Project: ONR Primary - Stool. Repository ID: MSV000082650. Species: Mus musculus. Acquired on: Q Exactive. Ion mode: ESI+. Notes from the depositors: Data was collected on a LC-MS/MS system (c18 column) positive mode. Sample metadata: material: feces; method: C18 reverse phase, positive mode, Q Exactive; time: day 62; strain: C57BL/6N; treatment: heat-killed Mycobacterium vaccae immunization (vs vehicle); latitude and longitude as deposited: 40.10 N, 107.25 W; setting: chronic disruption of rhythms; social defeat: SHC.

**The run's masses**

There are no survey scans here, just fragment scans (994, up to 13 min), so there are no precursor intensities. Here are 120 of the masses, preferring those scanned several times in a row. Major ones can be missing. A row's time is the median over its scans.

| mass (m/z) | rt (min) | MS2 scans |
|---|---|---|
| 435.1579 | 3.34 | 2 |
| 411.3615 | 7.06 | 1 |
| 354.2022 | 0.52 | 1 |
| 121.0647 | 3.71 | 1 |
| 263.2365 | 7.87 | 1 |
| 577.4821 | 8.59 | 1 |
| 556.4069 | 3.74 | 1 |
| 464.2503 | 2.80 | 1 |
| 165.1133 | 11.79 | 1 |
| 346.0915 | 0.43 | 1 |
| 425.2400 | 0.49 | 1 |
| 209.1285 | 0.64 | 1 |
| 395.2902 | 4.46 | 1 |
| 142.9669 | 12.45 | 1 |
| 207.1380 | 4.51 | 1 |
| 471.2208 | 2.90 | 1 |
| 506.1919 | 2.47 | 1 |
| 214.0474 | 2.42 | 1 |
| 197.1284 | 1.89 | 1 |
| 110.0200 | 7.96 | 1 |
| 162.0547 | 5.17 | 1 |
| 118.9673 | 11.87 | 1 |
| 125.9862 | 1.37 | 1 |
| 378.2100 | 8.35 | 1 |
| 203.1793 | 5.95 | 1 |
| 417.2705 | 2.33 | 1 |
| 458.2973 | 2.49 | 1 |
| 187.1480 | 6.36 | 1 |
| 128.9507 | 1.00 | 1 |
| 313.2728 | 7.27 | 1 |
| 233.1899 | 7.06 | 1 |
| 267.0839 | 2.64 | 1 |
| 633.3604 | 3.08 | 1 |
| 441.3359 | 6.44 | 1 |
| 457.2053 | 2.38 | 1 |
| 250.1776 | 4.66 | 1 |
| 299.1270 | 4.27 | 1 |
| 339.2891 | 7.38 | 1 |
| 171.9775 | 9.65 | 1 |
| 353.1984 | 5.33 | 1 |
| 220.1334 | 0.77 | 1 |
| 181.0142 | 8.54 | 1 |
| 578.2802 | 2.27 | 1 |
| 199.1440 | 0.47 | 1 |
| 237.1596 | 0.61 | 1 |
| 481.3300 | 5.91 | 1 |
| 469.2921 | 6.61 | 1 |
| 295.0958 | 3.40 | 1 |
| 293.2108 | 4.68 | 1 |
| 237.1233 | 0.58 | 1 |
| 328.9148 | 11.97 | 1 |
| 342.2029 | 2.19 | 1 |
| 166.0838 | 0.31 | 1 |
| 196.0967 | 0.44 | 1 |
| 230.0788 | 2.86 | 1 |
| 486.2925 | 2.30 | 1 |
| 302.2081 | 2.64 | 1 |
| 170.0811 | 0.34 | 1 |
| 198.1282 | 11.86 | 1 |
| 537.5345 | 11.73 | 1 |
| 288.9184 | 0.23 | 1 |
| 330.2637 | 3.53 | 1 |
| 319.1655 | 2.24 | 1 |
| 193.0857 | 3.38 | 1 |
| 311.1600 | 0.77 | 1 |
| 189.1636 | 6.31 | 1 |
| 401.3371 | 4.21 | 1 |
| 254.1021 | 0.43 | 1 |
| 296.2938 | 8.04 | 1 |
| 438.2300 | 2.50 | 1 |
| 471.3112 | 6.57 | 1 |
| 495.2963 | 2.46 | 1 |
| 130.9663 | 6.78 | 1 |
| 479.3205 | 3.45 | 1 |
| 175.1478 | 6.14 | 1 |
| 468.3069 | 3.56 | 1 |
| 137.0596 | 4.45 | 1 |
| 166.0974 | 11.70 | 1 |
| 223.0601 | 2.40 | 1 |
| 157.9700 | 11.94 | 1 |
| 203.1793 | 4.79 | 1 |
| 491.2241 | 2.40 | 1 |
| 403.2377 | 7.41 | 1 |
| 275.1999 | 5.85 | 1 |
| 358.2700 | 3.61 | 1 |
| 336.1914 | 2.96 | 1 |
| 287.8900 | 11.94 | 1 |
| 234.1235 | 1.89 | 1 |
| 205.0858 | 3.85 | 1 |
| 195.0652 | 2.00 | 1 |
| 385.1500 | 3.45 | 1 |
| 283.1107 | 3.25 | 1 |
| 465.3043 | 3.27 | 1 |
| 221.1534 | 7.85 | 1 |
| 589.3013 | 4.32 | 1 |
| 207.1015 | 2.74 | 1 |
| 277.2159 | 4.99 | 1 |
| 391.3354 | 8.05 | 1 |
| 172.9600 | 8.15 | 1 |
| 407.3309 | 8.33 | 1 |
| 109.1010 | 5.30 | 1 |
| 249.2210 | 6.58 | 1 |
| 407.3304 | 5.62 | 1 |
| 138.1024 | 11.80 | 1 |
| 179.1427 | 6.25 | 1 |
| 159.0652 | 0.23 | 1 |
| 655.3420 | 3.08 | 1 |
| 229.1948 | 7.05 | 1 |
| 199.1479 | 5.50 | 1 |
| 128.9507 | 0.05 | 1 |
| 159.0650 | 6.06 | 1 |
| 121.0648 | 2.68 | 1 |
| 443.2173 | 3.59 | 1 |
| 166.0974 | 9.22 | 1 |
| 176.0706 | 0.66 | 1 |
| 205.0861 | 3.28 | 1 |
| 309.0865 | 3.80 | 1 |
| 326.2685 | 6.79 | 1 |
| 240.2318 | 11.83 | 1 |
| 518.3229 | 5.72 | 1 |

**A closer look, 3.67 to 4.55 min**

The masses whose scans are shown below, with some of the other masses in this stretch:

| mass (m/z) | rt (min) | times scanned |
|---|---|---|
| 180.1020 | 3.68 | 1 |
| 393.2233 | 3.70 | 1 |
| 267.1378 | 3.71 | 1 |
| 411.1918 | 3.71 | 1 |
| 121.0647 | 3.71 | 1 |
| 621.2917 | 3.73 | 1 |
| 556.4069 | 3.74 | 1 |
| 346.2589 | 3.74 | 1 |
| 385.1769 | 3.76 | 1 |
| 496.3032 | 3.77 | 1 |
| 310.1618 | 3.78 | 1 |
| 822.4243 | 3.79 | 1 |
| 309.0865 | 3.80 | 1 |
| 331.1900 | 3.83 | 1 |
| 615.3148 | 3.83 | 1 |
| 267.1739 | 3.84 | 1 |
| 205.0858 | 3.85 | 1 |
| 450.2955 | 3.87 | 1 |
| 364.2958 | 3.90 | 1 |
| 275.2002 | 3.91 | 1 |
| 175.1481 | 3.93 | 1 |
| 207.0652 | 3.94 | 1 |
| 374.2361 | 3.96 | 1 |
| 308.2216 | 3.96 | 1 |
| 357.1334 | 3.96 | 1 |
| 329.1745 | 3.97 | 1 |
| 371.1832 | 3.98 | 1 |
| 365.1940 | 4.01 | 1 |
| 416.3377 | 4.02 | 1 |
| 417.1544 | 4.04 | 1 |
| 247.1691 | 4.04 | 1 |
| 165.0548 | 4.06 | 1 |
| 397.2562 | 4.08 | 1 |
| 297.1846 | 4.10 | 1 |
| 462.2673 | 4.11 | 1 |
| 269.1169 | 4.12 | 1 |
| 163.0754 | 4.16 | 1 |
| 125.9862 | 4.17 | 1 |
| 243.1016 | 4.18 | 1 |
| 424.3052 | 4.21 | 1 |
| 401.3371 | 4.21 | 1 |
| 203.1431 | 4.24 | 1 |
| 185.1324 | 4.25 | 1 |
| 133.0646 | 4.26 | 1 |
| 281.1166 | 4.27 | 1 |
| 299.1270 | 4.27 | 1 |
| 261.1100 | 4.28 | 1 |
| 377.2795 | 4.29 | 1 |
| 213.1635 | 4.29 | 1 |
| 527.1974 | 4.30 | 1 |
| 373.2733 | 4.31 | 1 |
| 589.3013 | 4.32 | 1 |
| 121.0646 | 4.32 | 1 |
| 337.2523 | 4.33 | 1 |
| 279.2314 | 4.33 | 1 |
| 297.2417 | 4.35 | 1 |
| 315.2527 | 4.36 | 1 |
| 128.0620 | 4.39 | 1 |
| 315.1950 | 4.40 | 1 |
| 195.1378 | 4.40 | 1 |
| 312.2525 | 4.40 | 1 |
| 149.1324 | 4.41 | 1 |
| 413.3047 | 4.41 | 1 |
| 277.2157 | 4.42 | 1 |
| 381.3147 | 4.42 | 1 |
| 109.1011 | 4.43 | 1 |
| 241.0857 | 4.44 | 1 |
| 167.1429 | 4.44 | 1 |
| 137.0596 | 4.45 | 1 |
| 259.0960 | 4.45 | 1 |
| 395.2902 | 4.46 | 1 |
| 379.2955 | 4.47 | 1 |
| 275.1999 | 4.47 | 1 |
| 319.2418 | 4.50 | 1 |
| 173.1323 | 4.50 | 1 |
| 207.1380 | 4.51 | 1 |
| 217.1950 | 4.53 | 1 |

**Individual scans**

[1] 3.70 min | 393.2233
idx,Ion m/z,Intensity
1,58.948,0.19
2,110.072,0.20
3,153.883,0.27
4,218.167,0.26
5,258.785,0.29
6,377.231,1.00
Best ion formula, uncertain: C20H34NaO6+. This scan alone may not settle the call.

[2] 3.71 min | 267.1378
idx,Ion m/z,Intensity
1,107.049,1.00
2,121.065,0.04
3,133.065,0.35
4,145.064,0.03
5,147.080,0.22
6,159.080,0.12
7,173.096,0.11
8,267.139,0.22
The ion is C18H19O2+. (p = 1.00).
Peak formulas, by exact mass: 267.139 C18H19O2+ precursor; 173.096 C12H13O+ loss of C6H6O; 159.080 C11H11O+ loss of C7H8O; 147.080 C10H11O+ loss of C8H8O; 133.065 C9H9O+ loss of C9H10O; 121.065 C8H9O+ loss of C10H10O; 107.049 C7H7O+ loss of C11H12O

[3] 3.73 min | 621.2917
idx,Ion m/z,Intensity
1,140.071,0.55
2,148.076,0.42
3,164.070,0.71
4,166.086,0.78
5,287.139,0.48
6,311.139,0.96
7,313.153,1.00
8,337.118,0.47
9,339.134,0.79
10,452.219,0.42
Ion C33H41N4O8+, likely [M+H]+ of C33H40N4O8; structure open. (p = 0.95). Class: Tetrapyrroles and derivatives.
Peak formulas, by exact mass: 452.219 C25H30N3O5+ loss of C8H11NO3; 339.134 C19H19N2O4+; 337.118 C19H17N2O4+; 313.153 C18H21N2O3+; 311.139 C18H19N2O3+; 287.139 C16H19N2O3+; 166.086 C9H12NO2+; 164.070 C9H10NO2+; 148.076 C9H10NO+; 140.071 C7H10NO2+

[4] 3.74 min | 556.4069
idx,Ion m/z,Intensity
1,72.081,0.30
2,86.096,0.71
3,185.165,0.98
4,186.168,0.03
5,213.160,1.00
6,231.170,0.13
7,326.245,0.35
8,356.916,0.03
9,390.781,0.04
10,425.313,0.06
Ion C28H54N5O6+, likely [M+H]+ of C28H53N5O6; structure open. (p = 0.99).
Peak formulas, by exact mass: 425.313 C22H41N4O4+ loss of C6H13NO2; 326.245 C17H32N3O3+; 231.170 C11H23N2O3+; 213.160 C11H21N2O2+; 185.165 C10H21N2O+; 86.096 C5H12N+; 72.081 C4H10N+

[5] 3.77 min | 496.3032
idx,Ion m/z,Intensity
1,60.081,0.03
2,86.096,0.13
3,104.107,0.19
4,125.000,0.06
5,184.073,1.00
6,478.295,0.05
[M+H]+ of PC 15:0, C23H46NO8P. (p = 0.95).
Peak formulas, by exact mass: 478.295 C23H45NO7P+ loss of H2O; 184.073 C5H15NO4P+; 125.000 C2H6O4P+; 104.107 C5H14NO+; 86.096 C5H12N+

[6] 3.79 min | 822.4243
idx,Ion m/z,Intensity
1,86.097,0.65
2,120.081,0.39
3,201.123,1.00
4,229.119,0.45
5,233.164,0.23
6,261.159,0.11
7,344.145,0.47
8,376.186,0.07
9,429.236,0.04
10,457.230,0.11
Ion C38H60N7O13+, likely [M+H]+ of C38H59N7O13; structure open. (p = 0.95).
Peak formulas, by exact mass: 376.186 C19H26N3O5+; 261.159 C15H21N2O2+; 233.164 C14H21N2O+; 201.123 C9H17N2O3+; 120.081 C8H10N+; 86.097 C5H12N+

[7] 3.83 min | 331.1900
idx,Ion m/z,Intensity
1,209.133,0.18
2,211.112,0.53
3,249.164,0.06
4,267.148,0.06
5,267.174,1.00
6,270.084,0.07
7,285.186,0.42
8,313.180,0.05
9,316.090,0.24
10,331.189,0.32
Ion C20H27O4+, likely [M+H]+ of C20H26O4; structure open. (p = 0.84).
Peak formulas, by exact mass: 331.189 C20H27O4+ precursor; 313.180 C20H25O3+ loss of H2O; 285.186 C19H25O2+ loss of CH2O2; 267.174 C19H23O+ loss of CH2O2 + H2O; 249.164 C19H21+; 211.112 C15H15O+ loss of C5H12O3; 209.133 C16H17+ loss of C4H10O4

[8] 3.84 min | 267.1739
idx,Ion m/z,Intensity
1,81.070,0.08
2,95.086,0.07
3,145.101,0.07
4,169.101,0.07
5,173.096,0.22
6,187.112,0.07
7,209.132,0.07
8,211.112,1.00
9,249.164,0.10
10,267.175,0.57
The ion is C19H23O+. (p = 0.99).
Peak formulas, by exact mass: 267.175 C19H23O+ precursor; 249.164 C19H21+ loss of H2O; 211.112 C15H15O+ loss of C4H8; 209.132 C16H17+ loss of C3H6O; 187.112 C13H15O+ loss of C6H8; 173.096 C12H13O+ loss of C7H10; 169.101 C13H13+ loss of C6H10O; 145.101 C11H13+ loss of C8H10O; 95.086 C7H11+ loss of C12H12O; 81.070 C6H9+ loss of C13H14O

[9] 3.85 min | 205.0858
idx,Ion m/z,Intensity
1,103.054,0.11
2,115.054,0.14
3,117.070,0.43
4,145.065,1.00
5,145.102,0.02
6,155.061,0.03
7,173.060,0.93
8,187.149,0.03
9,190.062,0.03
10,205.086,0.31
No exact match. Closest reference: Sinapyl alcohol, COc1cc(C=CCO)cc(OC)c1O ([M+H-H2O]+ 193.0859), shifted by +12.0000 (+C). That gives C12H13O3+. The scaffold is a hypothesis.
Peak formulas, by exact mass: 205.086 C12H13O3+ precursor; 173.060 C11H9O2+ loss of CH4O; 145.065 C10H9O+ loss of C2H4O2; 117.070 C9H9+ loss of C3H4O3; 115.054 C9H7+ loss of C3H6O3; 103.054 C8H7+ loss of C4H6O3

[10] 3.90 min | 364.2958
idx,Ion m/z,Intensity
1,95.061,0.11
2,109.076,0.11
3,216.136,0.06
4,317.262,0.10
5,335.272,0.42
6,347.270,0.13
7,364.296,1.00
The ion is C21H38N3O2+. This scan alone may not settle the call.

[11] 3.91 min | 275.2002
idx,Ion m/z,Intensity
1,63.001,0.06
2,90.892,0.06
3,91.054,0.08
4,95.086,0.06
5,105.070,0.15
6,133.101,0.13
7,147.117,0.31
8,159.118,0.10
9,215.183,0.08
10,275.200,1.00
The ion is C18H27O2+. (p = 1.00).
Peak formulas, by exact mass: 275.200 C18H27O2+ precursor; 147.117 C11H15+ loss of C7H12O2; 133.101 C10H13+ loss of C8H14O2; 105.070 C8H9+ loss of C10H18O2; 95.086 C7H11+ loss of C11H16O2; 91.054 C7H7+ loss of C11H20O2

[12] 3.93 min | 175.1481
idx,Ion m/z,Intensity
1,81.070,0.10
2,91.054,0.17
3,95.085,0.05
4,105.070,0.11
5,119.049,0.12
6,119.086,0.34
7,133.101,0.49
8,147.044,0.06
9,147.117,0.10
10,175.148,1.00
The ion is C13H19+. (p = 0.94).
Peak formulas, by exact mass: 175.148 C13H19+ precursor; 147.117 C11H15+ loss of C2H4; 133.101 C10H13+ loss of C3H6; 119.086 C9H11+ loss of C4H8; 105.070 C8H9+ loss of C5H10; 95.085 C7H11+ loss of C6H8; 91.054 C7H7+ loss of C6H12; 81.070 C6H9+ loss of C7H10
Structure candidates for C13H20O [M+H-H2O]+, most likely first: beta-ionone, CC(=O)C=CC1=C(C)CCCC1(C)C (0.33); 2,5,5-trimethyl-1,3,6,7-tetrahydronaphthalen-2-ol, CC1(O)CC=C2C(=CCCC2(C)C)C1 (0.05); none of these (0.62)

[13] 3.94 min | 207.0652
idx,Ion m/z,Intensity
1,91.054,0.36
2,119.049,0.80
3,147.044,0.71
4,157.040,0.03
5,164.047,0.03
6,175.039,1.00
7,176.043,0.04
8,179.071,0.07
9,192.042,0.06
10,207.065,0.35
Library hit: Sinapic acid; C11H12O5; [M+H-H2O]+; COc1cc(C=CC(=O)O)cc(OC)c1O.
Peak formulas, by exact mass: 207.065 C11H11O4+ precursor; 179.071 C10H11O3+ loss of CO; 175.039 C10H7O3+ loss of CH4O; 147.044 C9H7O2+ coumaroyl acylium; 119.049 C8H7O+ loss of C3H4O3; 91.054 C7H7+ benzyl/tropylium

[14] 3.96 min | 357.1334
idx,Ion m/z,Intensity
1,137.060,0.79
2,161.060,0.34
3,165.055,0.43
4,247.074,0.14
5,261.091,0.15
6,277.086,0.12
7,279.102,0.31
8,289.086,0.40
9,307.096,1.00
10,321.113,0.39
The ion is C20H21O6+. (p = 1.00).
Peak formulas, by exact mass: 321.113 C20H17O4+ loss of 2 H2O; 307.096 C19H15O4+; 289.086 C19H13O3+; 279.102 C18H15O3+ loss of C2H6O3; 277.086 C18H13O3+; 261.091 C18H13O2+; 165.055 C9H9O3+ loss of C11H12O3; 161.060 C10H9O2+ loss of C10H12O4; 137.060 C8H9O2+

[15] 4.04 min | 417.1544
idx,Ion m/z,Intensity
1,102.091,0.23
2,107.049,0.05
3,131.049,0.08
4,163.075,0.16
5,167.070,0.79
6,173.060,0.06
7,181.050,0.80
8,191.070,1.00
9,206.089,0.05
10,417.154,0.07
The ion is C22H25O8+. (p = 1.00). Class: Furanoid lignans.
Peak formulas, by exact mass: 417.154 C22H25O8+ precursor; 191.070 C11H11O3+; 181.050 C9H9O4+; 173.060 C11H9O2+; 167.070 C9H11O3+; 163.075 C10H11O2+; 131.049 C9H7O+; 107.049 C7H7O+

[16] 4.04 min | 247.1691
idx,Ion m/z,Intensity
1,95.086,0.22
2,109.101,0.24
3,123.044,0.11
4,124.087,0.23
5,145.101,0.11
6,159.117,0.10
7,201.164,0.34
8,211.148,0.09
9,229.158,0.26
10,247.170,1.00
The ion is C16H23O2+. (p = 1.00).
Peak formulas, by exact mass: 247.170 C16H23O2+ precursor; 229.158 C16H21O+ loss of H2O; 211.148 C16H19+ loss of 2 H2O; 201.164 C15H21+ loss of CH2O2; 159.117 C12H15+ loss of C4H8O2; 145.101 C11H13+ loss of C5H10O2; 123.044 C7H7O2+ loss of C9H16; 109.101 C8H13+ loss of C8H10O2; 95.086 C7H11+ loss of C9H12O2

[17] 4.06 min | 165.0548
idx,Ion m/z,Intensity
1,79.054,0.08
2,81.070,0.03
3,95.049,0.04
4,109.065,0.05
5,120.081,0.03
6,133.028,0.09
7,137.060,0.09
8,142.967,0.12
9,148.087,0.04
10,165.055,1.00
Losses from the precursor: CO to 137.060, CH4O to 133.028, C3H2O3 to 79.054. Small ions: 109.065 C7H9O+, 95.049 C6H7O+, 79.054 C6H7+.

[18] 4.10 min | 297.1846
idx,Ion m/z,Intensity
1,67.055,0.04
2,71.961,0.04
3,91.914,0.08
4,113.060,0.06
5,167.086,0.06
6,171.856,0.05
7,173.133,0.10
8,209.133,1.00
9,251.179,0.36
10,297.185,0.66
The ion is C20H25O2+. (p = 0.98).
Peak formulas, by exact mass: 297.185 C20H25O2+ precursor; 251.179 C19H23+ loss of CH2O2; 209.133 C16H17+ loss of C4H8O2; 173.133 C13H17+ loss of C7H8O2; 167.086 C13H11+ loss of C7H14O2; 113.060 C6H9O2+ loss of C14H16; 67.055 C5H7+

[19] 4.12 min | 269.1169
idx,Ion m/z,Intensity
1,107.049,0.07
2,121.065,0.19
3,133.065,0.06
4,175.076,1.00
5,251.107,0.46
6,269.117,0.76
The ion is C17H17O3+. (p = 1.00).
Peak formulas, by exact mass: 269.117 C17H17O3+ precursor; 251.107 C17H15O2+ loss of H2O; 175.076 C11H11O2+ loss of C6H6O; 133.065 C9H9O+ loss of C8H8O2; 121.065 C8H9O+ loss of C9H8O2; 107.049 C7H7O+ loss of C10H10O2
Structure candidates, most likely first: Diphenolic acid, CC(CCC(=O)O)(c1ccc(O)cc1)c1ccc(O)cc1 as [M+H-H2O]+ (0.29); CC(=O)C(=Cc1ccc(O)cc1)Cc1ccc(O)cc1 as [M+H]+ (0.06); none of these (0.65)

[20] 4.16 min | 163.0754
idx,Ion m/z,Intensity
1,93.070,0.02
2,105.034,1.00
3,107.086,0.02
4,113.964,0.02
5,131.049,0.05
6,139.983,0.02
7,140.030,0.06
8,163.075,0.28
The ion is C10H11O2+. (p = 0.94).
Peak formulas, by exact mass: 163.075 C10H11O2+ precursor; 131.049 C9H7O+ loss of CH4O; 105.034 C7H5O+ loss of C3H6O
Structure candidates, most likely first: 3-hydroxypropyl benzoate, O=C(OCCCO)c1ccccc1 as [M+H-H2O]+ (0.05); Benzoylacetone, CC(=O)CC(=O)c1ccccc1 as [M+H]+ (0.05); Allyl benzoate, C=CCOC(=O)c1ccccc1 as [M+H]+ (0.04); none of these (0.86)

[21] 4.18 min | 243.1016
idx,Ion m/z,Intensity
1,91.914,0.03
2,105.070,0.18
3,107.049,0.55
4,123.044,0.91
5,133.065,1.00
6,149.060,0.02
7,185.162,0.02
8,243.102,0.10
Putatively Equol (C15H14O3, [M+H]+): Oc1ccc(C2COc3cc(O)ccc3C2)cc1. Compound class: Phenylpropanoids and polyketides / Isoflavonoids.
Peak formulas, by exact mass: 243.102 C15H15O3+ precursor; 149.060 C9H9O2+ loss of C6H6O; 133.065 C9H9O+ loss of C6H6O2; 123.044 C7H7O2+ loss of C8H8O; 107.049 C7H7O+ hydroxybenzyl; 105.070 C8H9+ loss of C7H6O3

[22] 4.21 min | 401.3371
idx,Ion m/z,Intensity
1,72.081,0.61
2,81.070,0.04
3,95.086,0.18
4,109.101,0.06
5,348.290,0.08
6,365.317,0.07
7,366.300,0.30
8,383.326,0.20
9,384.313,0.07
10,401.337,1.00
Ion C22H45N2O4+, likely [M+H]+ of C22H44N2O4; structure open. (p = 0.91).
Peak formulas, by exact mass: 401.337 C22H45N2O4+ precursor; 383.326 C22H43N2O3+ loss of H2O; 366.300 C22H40NO3+ loss of H2O + NH3; 365.317 C22H41N2O2+ loss of 2 H2O; 348.290 C22H38NO2+ loss of 2 H2O + NH3; 109.101 C8H13+; 95.086 C7H11+; 81.070 C6H9+; 72.081 C4H10N+

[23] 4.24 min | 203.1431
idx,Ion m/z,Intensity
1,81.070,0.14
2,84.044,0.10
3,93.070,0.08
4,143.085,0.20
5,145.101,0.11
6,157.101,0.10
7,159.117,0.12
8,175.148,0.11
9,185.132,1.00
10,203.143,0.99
The ion is C14H19O+. (p = 1.00).
Peak formulas, by exact mass: 203.143 C14H19O+ precursor; 185.132 C14H17+ loss of H2O; 175.148 C13H19+ loss of CO; 159.117 C12H15+ loss of C2H4O; 157.101 C12H13+ loss of C2H6O; 145.101 C11H13+ loss of C3H6O; 143.085 C11H11+ loss of C3H8O; 93.070 C7H9+ loss of C7H10O; 81.070 C6H9+ loss of C8H10O

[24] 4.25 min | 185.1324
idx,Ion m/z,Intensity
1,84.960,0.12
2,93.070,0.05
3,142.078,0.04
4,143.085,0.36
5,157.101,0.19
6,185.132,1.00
The ion is C14H17+. (p = 1.00).
Peak formulas, by exact mass: 185.132 C14H17+ precursor; 157.101 C12H13+ loss of C2H4; 143.085 C11H11+ loss of C3H6; 142.078 C11H10+•; 93.070 C7H9+ loss of C7H8

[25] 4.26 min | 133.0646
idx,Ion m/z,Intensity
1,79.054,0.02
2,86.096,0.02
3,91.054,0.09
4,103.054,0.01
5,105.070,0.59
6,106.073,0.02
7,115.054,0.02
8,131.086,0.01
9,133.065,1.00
The ion is C9H9O+. (p = 1.00).
Peak formulas, by exact mass: 133.065 C9H9O+ precursor; 105.070 C8H9+ loss of CO; 91.054 C7H7+ loss of C2H2O

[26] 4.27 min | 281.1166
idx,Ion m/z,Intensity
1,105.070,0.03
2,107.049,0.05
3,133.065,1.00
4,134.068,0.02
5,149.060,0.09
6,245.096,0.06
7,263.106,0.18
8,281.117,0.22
The ion is C18H17O3+. (p = 0.98). Class: Furanoid lignans.
Peak formulas, by exact mass: 281.117 C18H17O3+ precursor; 263.106 C18H15O2+ loss of H2O; 245.096 C18H13O+ loss of 2 H2O; 149.060 C9H9O2+ loss of C9H8O; 133.065 C9H9O+ loss of C9H8O2; 107.049 C7H7O+ loss of C11H10O2

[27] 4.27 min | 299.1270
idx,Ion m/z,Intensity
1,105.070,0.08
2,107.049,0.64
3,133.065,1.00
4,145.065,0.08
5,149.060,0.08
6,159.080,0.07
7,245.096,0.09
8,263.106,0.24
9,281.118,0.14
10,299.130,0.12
[M+H]+, C18H18O4, O=C1OCC(Cc2cccc(O)c2)C1Cc1cccc(O)c1, Enterolactone [level 2] No standard was run, so an isomer is possible. Compound class: Lignans, neolignans and related compounds > Furanoid lignans.
Peak formulas, by exact mass: 299.130 C18H19O4+ precursor; 281.118 C18H17O3+ loss of H2O; 263.106 C18H15O2+ loss of 2 H2O; 245.096 C18H13O+ loss of 3 H2O; 159.080 C11H11O+ loss of C7H8O3; 149.060 C9H9O2+ loss of C9H10O2; 145.065 C10H9O+ loss of C8H10O3; 133.065 C9H9O+ loss of C9H10O3; 107.049 C7H7O+ loss of C11H12O3; 105.070 C8H9+ loss of C10H10O4

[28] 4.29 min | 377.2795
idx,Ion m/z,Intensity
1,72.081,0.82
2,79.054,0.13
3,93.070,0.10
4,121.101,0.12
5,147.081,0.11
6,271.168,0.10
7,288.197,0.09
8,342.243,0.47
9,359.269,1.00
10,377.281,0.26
Ion C22H37N2O3+, likely [M+H]+ of C22H36N2O3; structure open. (p = 0.91).
Peak formulas, by exact mass: 377.281 C22H37N2O3+ precursor; 359.269 C22H35N2O2+ loss of H2O; 342.243 C22H32NO2+ loss of H2O + NH3; 288.197 C18H26NO2+ loss of C4H11NO; 147.081 C10H11O+; 121.101 C9H13+; 93.070 C7H9+; 79.054 C6H7+; 72.081 C4H10N+

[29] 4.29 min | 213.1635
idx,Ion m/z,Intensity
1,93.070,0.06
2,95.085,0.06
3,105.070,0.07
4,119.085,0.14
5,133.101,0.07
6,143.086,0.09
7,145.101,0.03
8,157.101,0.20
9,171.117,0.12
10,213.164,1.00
Precursor ion composition C16H21+; no structure assigned.
Peak formulas, by exact mass: 213.164 C16H21+ precursor; 171.117 C13H15+ loss of C3H6; 157.101 C12H13+ loss of C4H8; 145.101 C11H13+ loss of C5H8; 143.086 C11H11+ loss of C5H10; 133.101 C10H13+ loss of C6H8; 119.085 C9H11+ loss of C7H10; 105.070 C8H9+ loss of C8H12; 95.085 C7H11+ loss of C9H10; 93.070 C7H9+ loss of C9H12

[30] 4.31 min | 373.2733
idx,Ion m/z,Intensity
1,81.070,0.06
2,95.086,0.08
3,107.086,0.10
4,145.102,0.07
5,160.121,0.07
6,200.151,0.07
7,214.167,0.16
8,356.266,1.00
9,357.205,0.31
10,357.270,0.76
Best ion formula, uncertain: C24H37O3+. Some main peaks are unassigned, so the spectrum may be mixed.

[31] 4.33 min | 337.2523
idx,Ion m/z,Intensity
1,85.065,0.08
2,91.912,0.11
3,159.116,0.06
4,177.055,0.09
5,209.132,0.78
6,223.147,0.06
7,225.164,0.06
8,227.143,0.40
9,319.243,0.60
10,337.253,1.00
Best ion formula, uncertain: C24H33O+. (p = 0.84).
Peak formulas, by exact mass: 337.253 C24H33O+ precursor; 319.243 C24H31+ loss of H2O; 227.143 C16H19O+ loss of C8H14; 225.164 C17H21+ loss of C7H12O; 223.147 C17H19+ loss of C7H14O; 209.132 C16H17+ loss of C8H16O; 159.116 C12H15+ loss of C12H18O; 85.065 C5H9O+

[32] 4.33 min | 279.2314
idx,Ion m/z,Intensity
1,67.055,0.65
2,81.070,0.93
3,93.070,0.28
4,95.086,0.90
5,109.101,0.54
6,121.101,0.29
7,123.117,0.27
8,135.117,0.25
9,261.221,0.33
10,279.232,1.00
The ion is C18H31O2+. (p = 1.00). Class: Fatty Acyls.
Peak formulas, by exact mass: 279.232 C18H31O2+ precursor; 261.221 C18H29O+ loss of H2O; 135.117 C10H15+ loss of C8H16O2; 123.117 C9H15+ loss of C9H16O2; 121.101 C9H13+ loss of C9H18O2; 109.101 C8H13+ loss of C10H18O2; 95.086 C7H11+ loss of C11H20O2; 93.070 C7H9+ loss of C11H22O2; 81.070 C6H9+ loss of C12H22O2; 67.055 C5H7+

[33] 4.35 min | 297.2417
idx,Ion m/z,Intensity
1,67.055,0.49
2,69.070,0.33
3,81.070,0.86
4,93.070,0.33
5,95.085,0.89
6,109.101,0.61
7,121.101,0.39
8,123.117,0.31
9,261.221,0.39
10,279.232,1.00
The ion is C18H33O3+. (p = 1.00).
Peak formulas, by exact mass: 279.232 C18H31O2+ loss of H2O; 261.221 C18H29O+ loss of 2 H2O; 123.117 C9H15+ loss of C9H18O3; 121.101 C9H13+ loss of C9H20O3; 109.101 C8H13+ loss of C10H20O3; 95.085 C7H11+; 93.070 C7H9+; 81.070 C6H9+; 69.070 C5H9+; 67.055 C5H7+

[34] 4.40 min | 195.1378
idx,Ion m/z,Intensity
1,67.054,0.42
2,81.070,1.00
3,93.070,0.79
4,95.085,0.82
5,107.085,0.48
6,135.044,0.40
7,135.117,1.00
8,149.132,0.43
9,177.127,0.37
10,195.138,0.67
The ion is C12H19O2+. (p = 1.00).
Peak formulas, by exact mass: 195.138 C12H19O2+ precursor; 177.127 C12H17O+ loss of H2O; 149.132 C11H17+ loss of CH2O2; 135.117 C10H15+ loss of C2H4O2; 107.085 C8H11+ loss of C4H8O2; 95.085 C7H11+ loss of C5H8O2; 93.070 C7H9+ loss of C5H10O2; 81.070 C6H9+ loss of C6H10O2; 67.054 C5H7+ loss of C7H12O2

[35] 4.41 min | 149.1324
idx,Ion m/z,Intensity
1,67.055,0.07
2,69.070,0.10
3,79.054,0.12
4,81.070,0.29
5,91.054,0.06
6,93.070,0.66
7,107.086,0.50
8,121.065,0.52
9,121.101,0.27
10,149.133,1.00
The ion is C11H17+. (p = 1.00).
Peak formulas, by exact mass: 149.133 C11H17+ precursor; 121.101 C9H13+ loss of C2H4; 107.086 C8H11+ loss of C3H6; 93.070 C7H9+ loss of C4H8; 91.054 C7H7+ loss of C4H10; 81.070 C6H9+ loss of C5H8; 79.054 C6H7+ loss of C5H10; 69.070 C5H9+ loss of C6H8; 67.055 C5H7+ loss of C6H10

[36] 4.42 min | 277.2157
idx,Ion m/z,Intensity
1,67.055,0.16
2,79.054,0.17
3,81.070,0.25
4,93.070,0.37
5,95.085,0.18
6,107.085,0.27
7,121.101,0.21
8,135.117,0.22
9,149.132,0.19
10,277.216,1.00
The ion is C18H29O2+. (p = 1.00).
Peak formulas, by exact mass: 277.216 C18H29O2+ precursor; 149.132 C11H17+ loss of C7H12O2; 135.117 C10H15+ loss of C8H14O2; 121.101 C9H13+ loss of C9H16O2; 107.085 C8H11+ loss of C10H18O2; 95.085 C7H11+ loss of C11H18O2; 93.070 C7H9+ loss of C11H20O2; 81.070 C6H9+ loss of C12H20O2; 79.054 C6H7+ loss of C12H22O2; 67.055 C5H7+

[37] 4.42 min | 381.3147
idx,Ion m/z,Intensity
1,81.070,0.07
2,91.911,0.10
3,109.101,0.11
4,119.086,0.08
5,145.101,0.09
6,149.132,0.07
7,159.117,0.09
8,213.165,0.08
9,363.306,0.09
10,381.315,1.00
The ion is C27H41O+. (p = 0.99).
Peak formulas, by exact mass: 381.315 C27H41O+ precursor; 363.306 C27H39+ loss of H2O; 213.165 C16H21+ loss of C11H20O; 159.117 C12H15+; 149.132 C11H17+; 145.101 C11H13+; 119.086 C9H11+; 109.101 C8H13+; 81.070 C6H9+

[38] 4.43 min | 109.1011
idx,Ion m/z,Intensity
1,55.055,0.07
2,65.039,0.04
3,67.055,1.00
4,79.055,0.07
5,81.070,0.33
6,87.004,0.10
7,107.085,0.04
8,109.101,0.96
The ion is C8H13+. May be an in-source fragment. (p = 1.00).
Peak formulas, by exact mass: 109.101 C8H13+ precursor; 81.070 C6H9+ loss of C2H4; 79.055 C6H7+ loss of C2H6; 67.055 C5H7+ loss of C3H6; 65.039 C5H5+ loss of C3H8; 55.055 C4H7+ loss of C4H6

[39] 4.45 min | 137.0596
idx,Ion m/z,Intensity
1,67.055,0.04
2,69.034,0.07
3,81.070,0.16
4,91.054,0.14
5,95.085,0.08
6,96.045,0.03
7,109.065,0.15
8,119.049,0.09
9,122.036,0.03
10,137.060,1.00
The ion is C8H9O2+. (p = 1.00).
Peak formulas, by exact mass: 137.060 C8H9O2+ precursor; 122.036 C7H6O2+•; 119.049 C8H7O+ loss of H2O; 109.065 C7H9O+ loss of CO; 91.054 C7H7+ loss of CH2O2; 81.070 C6H9+ loss of C2O2; 69.034 C4H5O+ loss of C4H4O; 67.055 C5H7+ loss of C3H2O2
Structure candidates for C8H8O2 [M+H]+, most likely first: 3-ethylcyclohexa-3,5-diene-1,2-dione, CCC1=CC=CC(=O)C1=O (0.10); 4-ethylcyclohexa-3,5-diene-1,2-dione, CCC1=CC(=O)C(=O)C=C1 (0.06); CC(O)=C1C=CC=CC1=O (0.04); 2-hydroxy-3-methylcyclohepta-2,4,6-trien-1-one, Cc1ccccc(=O)c1O (0.04); none of these (0.76)

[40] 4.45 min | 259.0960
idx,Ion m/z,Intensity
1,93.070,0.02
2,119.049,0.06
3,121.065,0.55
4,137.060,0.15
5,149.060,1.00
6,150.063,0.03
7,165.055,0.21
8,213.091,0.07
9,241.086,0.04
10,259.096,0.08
C15H14O4, seen as [M+H]+; assigned to O-Desmethylangolensin, CC(C(=O)c1ccc(O)cc1O)c1ccc(O)cc1. (p = 0.97).
Peak formulas, by exact mass: 259.096 C15H15O4+ precursor; 213.091 C14H13O2+ loss of CH2O2; 165.055 C9H9O3+ loss of C6H6O; 149.060 C9H9O2+ loss of C6H6O2; 137.060 C8H9O2+ loss of C7H6O2; 121.065 C8H9O+ loss of C7H6O3; 119.049 C8H7O+ loss of C7H8O3
Structure candidates for C15H14O4 [M+H]+, most likely first: O-Desmethylangolensin, CC(C(=O)c1ccc(O)cc1O)c1ccc(O)cc1 (0.97); none of these (0.03)

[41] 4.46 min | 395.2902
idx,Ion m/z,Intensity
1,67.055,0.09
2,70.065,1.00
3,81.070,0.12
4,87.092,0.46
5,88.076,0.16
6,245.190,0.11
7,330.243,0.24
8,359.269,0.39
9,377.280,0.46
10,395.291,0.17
Ion C22H39N2O4+, likely [M+H]+ of C22H38N2O4; structure open. (p = 0.84).
Peak formulas, by exact mass: 395.291 C22H39N2O4+ precursor; 377.280 C22H37N2O3+ loss of H2O; 359.269 C22H35N2O2+ loss of 2 H2O; 330.243 C21H32NO2+; 245.190 C17H25O+ loss of C5H14N2O3; 88.076 C4H10NO+; 87.092 C4H11N2+; 81.070 C6H9+; 70.065 C4H8N+; 67.055 C5H7+

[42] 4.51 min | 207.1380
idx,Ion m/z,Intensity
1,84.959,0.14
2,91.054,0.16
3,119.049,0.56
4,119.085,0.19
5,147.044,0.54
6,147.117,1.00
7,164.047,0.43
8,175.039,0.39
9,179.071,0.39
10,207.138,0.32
Ion C13H19O2+, likely [M+H]+ of C13H18O2; structure open. (p = 0.81).
Peak formulas, by exact mass: 207.138 C13H19O2+ precursor; 147.117 C11H15+ loss of C2H4O2; 119.085 C9H11+ loss of C4H8O2; 119.049 C8H7O+ loss of C5H12O; 91.054 C7H7+ loss of C6H12O2

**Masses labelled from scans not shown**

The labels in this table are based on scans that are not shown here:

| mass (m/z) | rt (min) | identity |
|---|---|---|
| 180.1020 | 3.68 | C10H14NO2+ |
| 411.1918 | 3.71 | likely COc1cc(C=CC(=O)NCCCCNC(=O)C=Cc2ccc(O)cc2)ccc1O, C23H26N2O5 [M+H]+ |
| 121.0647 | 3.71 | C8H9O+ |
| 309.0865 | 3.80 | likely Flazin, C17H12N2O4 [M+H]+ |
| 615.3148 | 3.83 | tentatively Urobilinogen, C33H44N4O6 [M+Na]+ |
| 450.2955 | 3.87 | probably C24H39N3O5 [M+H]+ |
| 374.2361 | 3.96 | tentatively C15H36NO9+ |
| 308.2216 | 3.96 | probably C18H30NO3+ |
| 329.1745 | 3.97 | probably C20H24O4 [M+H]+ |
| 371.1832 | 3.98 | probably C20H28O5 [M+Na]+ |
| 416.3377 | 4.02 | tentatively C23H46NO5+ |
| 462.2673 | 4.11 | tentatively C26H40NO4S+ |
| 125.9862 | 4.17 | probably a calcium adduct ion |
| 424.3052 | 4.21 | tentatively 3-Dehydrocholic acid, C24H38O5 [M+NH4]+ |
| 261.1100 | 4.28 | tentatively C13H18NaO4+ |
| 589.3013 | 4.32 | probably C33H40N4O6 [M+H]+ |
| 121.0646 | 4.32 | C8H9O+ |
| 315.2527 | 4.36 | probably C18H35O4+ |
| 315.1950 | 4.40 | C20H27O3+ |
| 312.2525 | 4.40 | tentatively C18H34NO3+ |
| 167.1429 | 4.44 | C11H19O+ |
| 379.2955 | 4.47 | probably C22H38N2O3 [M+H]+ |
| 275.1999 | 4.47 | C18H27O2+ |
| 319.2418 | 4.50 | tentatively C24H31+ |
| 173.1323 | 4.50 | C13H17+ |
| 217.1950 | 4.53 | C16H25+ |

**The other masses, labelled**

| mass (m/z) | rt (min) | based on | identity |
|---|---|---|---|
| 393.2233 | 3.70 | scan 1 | tentatively C20H34NaO6+ |
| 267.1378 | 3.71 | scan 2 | C18H19O2+ |
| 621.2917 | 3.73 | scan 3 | probably C33H40N4O8 [M+H]+ |
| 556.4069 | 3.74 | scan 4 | probably C28H53N5O6 [M+H]+ |
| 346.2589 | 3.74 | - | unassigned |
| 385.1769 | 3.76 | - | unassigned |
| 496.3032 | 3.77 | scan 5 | PC 15:0, C23H46NO8P [M+H]+ |
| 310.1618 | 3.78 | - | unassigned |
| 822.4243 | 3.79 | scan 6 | probably C38H59N7O13 [M+H]+ |
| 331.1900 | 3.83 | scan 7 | probably C20H26O4 [M+H]+ |
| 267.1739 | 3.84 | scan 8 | C19H23O+ |
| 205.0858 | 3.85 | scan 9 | C12H13O3+ |
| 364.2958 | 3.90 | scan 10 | probably C21H38N3O2+ |
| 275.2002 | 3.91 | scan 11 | C18H27O2+ |
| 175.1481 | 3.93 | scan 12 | C13H19+ |
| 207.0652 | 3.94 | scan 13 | putatively Sinapic acid, C11H12O5 [M+H-H2O]+ |
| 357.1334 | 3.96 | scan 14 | C20H21O6+ |
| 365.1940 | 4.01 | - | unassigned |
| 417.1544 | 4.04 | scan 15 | C22H25O8+ |
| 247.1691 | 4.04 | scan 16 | C16H23O2+ |
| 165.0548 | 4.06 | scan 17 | unassigned |
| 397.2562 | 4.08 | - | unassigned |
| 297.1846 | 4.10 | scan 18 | C20H25O2+ |
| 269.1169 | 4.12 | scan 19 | C17H17O3+ |
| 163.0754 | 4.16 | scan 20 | C10H11O2+ |
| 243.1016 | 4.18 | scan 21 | putatively Equol, C15H14O3 [M+H]+ |
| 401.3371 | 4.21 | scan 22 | probably C22H44N2O4 [M+H]+ |
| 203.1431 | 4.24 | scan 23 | C14H19O+ |
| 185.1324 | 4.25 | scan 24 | C14H17+ |
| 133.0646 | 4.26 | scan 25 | C9H9O+ |
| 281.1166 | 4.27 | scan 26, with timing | probably [M+H-H2O]+ of the molecule that gives 299.1270 (putatively Enterolactone) |
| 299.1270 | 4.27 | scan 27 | putatively Enterolactone, C18H18O4 [M+H]+ |
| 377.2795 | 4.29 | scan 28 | probably C22H36N2O3 [M+H]+ |
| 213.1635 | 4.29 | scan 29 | C16H21+ |
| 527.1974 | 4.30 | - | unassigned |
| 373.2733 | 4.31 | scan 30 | tentatively C24H37O3+ (the spectrum may be mixed) |
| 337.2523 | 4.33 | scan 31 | tentatively C24H33O+ |
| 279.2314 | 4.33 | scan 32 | C18H31O2+ |
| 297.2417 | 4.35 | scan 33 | C18H33O3+ |
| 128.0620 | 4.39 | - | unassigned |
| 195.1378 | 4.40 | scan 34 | C12H19O2+ |
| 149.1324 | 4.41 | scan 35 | C11H17+ |
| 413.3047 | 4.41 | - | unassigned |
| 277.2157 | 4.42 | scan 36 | C18H29O2+ |
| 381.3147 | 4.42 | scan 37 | C27H41O+ |
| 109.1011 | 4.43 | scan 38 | C8H13+ |
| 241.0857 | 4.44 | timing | probably [M+H-H2O]+ of the molecule that gives 259.0960 (O-Desmethylangolensin) |
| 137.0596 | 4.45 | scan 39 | C8H9O2+ |
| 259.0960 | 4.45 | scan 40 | O-Desmethylangolensin, C15H14O4 [M+H]+ |
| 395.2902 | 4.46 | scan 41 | probably C22H38N2O4 [M+H]+ |
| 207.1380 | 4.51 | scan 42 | probably C13H18O2 [M+H]+ |

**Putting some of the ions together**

- At 4.27 min, 2 masses probably come from one molecule, putatively Enterolactone (C18H18O4): 299.1270 [M+H]+ and 281.1166 [M+H-H2O]+.
- At 4.45 min, 2 masses probably come from one molecule, O-Desmethylangolensin (C15H14O4): 259.0960 [M+H]+ and 241.0857 [M+H-H2O]+.